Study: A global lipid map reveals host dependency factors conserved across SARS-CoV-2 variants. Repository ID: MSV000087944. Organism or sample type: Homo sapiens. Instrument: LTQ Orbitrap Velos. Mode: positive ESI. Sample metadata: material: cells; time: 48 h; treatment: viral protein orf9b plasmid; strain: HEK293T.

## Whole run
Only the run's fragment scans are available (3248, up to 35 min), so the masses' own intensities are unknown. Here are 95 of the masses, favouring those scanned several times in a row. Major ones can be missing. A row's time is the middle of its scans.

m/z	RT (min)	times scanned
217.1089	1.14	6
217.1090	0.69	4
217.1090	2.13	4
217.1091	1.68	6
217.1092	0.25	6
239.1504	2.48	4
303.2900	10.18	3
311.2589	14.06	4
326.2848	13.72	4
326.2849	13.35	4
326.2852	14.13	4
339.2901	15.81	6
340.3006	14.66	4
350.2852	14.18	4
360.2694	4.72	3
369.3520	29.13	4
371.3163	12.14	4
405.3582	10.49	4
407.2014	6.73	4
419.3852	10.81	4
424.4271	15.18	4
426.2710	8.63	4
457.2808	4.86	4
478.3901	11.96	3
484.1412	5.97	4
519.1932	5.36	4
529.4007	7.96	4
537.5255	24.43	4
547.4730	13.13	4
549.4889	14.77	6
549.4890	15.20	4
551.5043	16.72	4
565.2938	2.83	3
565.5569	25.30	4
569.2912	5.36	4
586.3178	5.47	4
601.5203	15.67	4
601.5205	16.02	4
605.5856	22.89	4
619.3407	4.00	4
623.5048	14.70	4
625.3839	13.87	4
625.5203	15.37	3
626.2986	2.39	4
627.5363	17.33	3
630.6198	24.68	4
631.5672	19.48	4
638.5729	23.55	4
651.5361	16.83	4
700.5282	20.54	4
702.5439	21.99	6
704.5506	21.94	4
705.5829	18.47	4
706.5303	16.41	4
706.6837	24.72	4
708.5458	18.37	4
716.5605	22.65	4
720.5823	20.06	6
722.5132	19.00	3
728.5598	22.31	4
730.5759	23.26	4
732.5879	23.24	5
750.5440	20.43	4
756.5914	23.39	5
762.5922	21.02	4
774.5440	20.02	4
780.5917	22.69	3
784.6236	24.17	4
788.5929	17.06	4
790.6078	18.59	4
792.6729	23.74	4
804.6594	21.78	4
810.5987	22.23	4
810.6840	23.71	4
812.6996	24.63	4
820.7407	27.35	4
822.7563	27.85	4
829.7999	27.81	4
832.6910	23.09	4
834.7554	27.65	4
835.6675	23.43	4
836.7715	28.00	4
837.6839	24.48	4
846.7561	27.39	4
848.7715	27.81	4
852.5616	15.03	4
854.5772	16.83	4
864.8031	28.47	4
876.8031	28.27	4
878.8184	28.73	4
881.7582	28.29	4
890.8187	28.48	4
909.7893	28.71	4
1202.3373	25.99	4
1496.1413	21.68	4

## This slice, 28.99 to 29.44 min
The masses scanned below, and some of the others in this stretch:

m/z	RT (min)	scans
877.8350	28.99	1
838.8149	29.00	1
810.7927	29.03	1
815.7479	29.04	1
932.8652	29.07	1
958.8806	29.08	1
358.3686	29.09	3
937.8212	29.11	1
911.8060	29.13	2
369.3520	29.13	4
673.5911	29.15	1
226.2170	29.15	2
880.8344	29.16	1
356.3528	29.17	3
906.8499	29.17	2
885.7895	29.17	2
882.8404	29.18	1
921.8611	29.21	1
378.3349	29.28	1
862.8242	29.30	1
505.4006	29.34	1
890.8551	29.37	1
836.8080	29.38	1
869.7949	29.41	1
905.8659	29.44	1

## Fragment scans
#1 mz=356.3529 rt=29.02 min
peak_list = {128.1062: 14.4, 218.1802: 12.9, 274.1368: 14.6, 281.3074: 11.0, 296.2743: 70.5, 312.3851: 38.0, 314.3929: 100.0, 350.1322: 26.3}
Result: Ion C22H46NO2+, likely [M+H]+ of C22H45NO2; structure open. Some main peaks are unassigned, so the spectrum may be mixed.

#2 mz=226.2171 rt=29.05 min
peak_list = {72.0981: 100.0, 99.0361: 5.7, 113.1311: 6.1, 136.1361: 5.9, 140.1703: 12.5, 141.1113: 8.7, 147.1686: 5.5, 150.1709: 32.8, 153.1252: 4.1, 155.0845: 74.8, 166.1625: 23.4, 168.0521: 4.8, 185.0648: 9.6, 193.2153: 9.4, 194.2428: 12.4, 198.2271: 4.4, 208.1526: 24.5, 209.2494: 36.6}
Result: Tentative composition C14H28NO+. This scan alone may not settle the call. Some main peaks are unassigned, so the spectrum may be mixed.

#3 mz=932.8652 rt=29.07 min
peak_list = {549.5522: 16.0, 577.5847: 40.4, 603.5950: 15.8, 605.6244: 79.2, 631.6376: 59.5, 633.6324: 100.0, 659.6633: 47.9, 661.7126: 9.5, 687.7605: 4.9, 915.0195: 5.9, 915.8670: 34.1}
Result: Tentative composition C59H114NO6+. This scan alone may not settle the call.

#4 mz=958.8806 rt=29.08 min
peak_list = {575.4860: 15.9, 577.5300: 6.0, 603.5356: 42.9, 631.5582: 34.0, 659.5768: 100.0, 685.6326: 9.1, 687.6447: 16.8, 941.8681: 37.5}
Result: Composition C61H116NO6+; not identified further.

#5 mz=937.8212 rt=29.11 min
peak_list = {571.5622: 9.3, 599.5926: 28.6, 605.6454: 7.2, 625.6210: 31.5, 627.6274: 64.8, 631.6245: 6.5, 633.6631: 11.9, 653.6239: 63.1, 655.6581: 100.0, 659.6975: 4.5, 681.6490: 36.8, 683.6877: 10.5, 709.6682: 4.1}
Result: Composition C59H110NaO6+; not identified further. This scan alone may not settle the call.

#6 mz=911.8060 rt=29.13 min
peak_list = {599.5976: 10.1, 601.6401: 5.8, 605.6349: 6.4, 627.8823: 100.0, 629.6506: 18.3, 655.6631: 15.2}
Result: Composition C57H108NaO6+; not identified further. This scan alone may not settle the call. Some main peaks are unassigned, so the spectrum may be mixed.

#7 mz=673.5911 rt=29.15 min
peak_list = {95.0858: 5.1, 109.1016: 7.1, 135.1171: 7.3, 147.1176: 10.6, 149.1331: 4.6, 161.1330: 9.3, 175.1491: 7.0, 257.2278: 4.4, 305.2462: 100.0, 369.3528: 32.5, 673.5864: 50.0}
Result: Small ions: 161.1330 C12H17+, 147.1176 C11H15+, 135.1171 C10H15+, 109.1016 C8H13+, 95.0858 C7H11+. Ranked ion formulas (unconfirmed): C45H78NaO2+, score 0.09.

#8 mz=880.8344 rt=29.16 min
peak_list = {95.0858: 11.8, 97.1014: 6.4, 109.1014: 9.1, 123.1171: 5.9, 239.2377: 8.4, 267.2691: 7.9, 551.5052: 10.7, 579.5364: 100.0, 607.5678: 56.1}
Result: [M+NH4]+ of TG 52:0, C55H106O6 (rule-based lipid annotation).
Peak formulas, by exact mass: 95.0858 = C7H11+ | 97.1014 = C7H13+ | 109.1014 = C8H13+ | 123.1171 = C9H15+ | 239.2377 = C16H31O+ | 267.2691 = C18H35O+ | 551.5052 = C35H67O4+ | 579.5364 = C37H71O4+ | 607.5678 = C39H75O4+

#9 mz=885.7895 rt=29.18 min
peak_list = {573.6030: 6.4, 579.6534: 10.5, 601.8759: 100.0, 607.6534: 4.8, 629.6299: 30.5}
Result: Appears at about the same time as scan 8, and the two masses fit one molecule, C55H106O6, as [M+NH4]+ there and [M+Na]+ here. The ion is then C55H106NaO6+.

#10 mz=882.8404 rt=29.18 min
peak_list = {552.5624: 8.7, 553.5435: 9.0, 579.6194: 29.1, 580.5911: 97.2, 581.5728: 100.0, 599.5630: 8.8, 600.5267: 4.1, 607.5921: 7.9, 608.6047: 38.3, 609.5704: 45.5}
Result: Tentative composition C55H110NO6+. What was isolated is the M+2 isotope of that ion.

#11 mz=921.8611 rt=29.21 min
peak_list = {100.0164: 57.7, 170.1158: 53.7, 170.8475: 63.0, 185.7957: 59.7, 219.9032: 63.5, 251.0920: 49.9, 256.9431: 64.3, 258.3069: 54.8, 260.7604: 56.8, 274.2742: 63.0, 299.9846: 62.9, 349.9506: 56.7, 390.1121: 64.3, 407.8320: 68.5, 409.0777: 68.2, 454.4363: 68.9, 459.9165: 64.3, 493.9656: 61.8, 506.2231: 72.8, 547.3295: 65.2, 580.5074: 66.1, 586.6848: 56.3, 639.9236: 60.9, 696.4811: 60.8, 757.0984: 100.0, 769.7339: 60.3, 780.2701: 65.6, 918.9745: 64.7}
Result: Tentative composition C57H113N2O6+. Another ion of the same compound would help confirm this.

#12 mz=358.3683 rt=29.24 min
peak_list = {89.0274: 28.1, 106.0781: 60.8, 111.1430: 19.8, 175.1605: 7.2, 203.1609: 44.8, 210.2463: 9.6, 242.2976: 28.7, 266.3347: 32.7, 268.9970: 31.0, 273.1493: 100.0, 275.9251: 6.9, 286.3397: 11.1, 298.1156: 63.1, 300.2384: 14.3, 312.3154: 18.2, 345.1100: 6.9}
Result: Tentative composition C22H48NO2+.

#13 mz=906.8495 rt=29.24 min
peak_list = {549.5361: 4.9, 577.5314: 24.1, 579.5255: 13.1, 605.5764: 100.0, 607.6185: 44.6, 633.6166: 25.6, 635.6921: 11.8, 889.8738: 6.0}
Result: Composition C57H112NO6+; not identified further. This scan alone may not settle the call. Confidence 0.95.

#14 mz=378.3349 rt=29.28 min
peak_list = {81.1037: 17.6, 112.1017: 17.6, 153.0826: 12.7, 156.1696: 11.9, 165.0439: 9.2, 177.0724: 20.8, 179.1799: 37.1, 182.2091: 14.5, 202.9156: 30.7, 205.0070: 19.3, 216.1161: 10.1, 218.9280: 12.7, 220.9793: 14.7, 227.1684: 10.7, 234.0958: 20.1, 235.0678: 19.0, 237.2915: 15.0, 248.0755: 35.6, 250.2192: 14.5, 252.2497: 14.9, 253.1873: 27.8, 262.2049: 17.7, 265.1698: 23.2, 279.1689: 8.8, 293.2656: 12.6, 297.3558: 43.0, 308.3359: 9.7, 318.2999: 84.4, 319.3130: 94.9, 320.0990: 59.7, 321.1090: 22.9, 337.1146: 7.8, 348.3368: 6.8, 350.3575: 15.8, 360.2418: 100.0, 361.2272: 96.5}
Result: Composition C22H45NNaO2+; not identified further. Another ion of the same compound would help confirm this. Some main peaks are unassigned, so the spectrum may be mixed.

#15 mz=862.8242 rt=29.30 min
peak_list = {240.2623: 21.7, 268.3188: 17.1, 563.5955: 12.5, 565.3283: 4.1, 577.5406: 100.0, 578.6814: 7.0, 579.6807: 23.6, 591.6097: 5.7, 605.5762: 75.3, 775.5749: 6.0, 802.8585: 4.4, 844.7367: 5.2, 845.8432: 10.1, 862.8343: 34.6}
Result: Tentative composition C55H108NO5+. This scan alone may not settle the call.

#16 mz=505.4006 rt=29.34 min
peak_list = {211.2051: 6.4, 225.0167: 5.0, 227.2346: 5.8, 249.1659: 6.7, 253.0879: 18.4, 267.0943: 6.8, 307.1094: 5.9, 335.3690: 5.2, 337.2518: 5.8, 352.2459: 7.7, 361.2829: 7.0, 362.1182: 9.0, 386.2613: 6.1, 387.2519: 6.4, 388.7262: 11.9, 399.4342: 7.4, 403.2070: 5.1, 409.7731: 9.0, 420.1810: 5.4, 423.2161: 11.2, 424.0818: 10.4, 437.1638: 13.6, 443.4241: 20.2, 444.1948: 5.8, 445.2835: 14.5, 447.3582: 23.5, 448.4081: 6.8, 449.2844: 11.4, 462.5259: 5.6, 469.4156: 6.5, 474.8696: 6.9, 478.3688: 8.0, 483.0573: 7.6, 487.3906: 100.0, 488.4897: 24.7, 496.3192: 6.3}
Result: Tentative composition C30H53N2O4+.

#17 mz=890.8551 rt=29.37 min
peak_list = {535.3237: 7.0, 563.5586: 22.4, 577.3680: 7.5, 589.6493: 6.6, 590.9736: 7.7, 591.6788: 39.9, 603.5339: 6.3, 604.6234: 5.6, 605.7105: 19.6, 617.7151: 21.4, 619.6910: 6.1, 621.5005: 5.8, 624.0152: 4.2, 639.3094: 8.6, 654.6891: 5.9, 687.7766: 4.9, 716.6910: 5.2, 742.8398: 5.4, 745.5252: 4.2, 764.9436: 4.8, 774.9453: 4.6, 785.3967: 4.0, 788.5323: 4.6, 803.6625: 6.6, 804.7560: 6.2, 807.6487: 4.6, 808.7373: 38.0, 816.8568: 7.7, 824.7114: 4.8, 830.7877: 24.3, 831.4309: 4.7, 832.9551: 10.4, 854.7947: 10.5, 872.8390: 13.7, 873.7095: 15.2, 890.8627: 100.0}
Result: Mass differences fit C2H2O3 to 816.8568, C8H13NO5 to 687.7766.

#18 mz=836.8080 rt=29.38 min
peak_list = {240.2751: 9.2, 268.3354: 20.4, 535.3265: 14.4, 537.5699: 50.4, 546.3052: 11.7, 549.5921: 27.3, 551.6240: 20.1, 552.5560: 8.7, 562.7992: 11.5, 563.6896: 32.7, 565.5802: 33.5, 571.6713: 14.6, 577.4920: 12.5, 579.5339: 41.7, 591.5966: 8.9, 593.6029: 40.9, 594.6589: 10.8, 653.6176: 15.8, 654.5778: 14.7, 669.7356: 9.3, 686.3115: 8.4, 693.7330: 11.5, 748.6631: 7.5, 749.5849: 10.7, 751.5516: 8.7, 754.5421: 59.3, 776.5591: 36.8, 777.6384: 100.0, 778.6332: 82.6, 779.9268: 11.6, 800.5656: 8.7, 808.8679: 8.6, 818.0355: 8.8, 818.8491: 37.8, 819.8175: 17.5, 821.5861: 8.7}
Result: Tentative composition C53H106NO5+.

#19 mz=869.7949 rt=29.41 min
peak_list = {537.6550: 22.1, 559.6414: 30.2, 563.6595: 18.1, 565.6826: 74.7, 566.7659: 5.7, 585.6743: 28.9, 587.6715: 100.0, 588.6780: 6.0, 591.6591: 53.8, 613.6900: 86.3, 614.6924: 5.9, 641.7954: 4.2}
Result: Tentative composition C55H106NaO5+. Another ion of the same compound would help confirm this.

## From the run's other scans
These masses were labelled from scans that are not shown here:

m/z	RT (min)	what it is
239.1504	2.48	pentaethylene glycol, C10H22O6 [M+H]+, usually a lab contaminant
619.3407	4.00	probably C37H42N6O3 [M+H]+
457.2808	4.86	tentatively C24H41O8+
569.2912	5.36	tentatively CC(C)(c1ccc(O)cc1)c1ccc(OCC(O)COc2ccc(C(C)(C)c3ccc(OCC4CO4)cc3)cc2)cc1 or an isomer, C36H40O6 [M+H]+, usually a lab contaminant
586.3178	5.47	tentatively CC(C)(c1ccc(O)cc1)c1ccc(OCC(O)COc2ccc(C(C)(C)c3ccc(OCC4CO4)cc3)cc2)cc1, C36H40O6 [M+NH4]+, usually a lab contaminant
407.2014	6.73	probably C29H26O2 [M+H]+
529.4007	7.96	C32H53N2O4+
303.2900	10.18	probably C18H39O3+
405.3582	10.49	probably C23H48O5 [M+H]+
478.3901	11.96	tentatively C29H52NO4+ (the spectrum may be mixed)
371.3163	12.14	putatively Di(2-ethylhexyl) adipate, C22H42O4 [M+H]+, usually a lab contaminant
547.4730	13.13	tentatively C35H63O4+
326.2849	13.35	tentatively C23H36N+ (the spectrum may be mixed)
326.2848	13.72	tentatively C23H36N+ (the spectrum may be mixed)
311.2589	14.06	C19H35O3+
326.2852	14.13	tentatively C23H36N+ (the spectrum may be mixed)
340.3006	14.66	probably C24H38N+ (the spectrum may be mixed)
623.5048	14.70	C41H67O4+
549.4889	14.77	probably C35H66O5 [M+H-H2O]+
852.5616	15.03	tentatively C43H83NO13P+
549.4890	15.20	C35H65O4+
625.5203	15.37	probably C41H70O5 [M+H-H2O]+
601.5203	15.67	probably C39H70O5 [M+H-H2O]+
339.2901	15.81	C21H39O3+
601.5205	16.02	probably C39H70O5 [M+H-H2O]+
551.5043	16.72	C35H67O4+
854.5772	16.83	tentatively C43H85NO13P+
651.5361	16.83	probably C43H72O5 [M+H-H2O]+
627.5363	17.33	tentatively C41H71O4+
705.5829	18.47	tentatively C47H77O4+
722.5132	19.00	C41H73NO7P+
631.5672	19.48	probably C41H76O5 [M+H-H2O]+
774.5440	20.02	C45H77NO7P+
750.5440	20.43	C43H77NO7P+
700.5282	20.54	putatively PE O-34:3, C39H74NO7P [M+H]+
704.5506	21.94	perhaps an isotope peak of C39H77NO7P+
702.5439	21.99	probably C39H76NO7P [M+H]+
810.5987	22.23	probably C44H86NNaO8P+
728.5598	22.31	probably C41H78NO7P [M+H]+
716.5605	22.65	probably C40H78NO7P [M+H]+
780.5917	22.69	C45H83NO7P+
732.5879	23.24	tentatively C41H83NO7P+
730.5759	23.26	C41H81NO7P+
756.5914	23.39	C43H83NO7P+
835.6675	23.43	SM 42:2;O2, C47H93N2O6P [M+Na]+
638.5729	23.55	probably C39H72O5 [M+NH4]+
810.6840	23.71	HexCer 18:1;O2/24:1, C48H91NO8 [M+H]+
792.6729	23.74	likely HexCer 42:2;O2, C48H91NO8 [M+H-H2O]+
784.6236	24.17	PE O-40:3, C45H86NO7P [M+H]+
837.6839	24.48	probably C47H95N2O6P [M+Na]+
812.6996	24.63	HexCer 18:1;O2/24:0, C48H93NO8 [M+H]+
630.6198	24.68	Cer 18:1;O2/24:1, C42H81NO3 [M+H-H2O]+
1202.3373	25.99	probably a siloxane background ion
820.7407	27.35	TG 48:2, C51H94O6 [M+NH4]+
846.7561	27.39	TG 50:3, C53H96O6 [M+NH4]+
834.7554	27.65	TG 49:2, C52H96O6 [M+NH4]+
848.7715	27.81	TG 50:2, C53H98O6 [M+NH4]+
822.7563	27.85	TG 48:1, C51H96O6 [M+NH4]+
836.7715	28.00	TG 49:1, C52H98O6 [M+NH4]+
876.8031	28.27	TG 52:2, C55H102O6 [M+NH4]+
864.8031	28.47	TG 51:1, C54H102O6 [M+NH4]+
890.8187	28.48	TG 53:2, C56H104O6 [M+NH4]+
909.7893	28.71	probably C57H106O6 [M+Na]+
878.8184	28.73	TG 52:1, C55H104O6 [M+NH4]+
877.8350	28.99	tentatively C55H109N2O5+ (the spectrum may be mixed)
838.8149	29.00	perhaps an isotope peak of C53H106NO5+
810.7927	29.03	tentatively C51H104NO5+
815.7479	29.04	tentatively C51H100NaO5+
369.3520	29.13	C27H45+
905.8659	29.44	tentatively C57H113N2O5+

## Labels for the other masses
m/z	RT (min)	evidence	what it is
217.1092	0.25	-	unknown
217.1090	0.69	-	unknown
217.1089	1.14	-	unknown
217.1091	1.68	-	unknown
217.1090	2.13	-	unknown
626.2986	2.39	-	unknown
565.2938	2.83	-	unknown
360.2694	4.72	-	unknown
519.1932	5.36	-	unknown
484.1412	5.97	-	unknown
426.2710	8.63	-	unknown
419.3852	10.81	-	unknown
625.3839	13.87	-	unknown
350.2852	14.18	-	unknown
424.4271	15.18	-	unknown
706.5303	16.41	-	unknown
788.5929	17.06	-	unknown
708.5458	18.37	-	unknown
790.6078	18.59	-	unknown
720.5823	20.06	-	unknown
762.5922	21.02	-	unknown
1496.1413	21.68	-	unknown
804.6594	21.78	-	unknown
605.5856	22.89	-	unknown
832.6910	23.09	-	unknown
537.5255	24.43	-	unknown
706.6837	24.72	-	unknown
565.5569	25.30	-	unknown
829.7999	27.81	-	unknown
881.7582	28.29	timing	probably [M+Na]+ of the molecule that gives 876.8031 (TG 52:2)
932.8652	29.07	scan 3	tentatively C59H114NO6+
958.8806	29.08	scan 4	probably C61H116NO6+
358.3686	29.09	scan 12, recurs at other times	tentatively C22H48NO2+ (perhaps background, or a peak's tail)
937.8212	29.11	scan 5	probably C59H110NaO6+
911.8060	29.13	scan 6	probably C57H108NaO6+ (the spectrum may be mixed)
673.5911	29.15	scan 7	unknown
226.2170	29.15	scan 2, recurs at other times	tentatively C14H28NO+ (the spectrum may be mixed) (perhaps background, or a peak's tail)
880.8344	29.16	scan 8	TG 52:0, C55H106O6 [M+NH4]+
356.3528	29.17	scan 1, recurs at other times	probably C22H45NO2 [M+H]+ (the spectrum may be mixed) (perhaps background, or a peak's tail)
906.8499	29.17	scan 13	probably C57H112NO6+
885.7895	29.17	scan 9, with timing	probably [M+Na]+ of the molecule that gives 880.8344 (TG 52:0)
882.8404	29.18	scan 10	perhaps an isotope peak of C55H110NO6+
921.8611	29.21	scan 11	tentatively C57H113N2O6+
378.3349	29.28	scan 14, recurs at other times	probably C22H45NNaO2+ (the spectrum may be mixed) (perhaps background, or a peak's tail)
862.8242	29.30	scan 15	tentatively C55H108NO5+
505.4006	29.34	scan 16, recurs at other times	tentatively C30H53N2O4+ (perhaps background, or a peak's tail)
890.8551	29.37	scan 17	unknown
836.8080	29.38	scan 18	tentatively C53H106NO5+
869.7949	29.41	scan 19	tentatively C55H106NaO5+

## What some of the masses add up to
- At 28.27 min, 2 masses probably come from one molecule, TG 52:2 (C55H102O6): 876.8031 [M+NH4]+ and 881.7582 [M+Na]+.
- At 29.16 min, 2 masses probably come from one molecule, TG 52:0 (C55H106O6): 880.8344 [M+NH4]+ and 885.7895 [M+Na]+.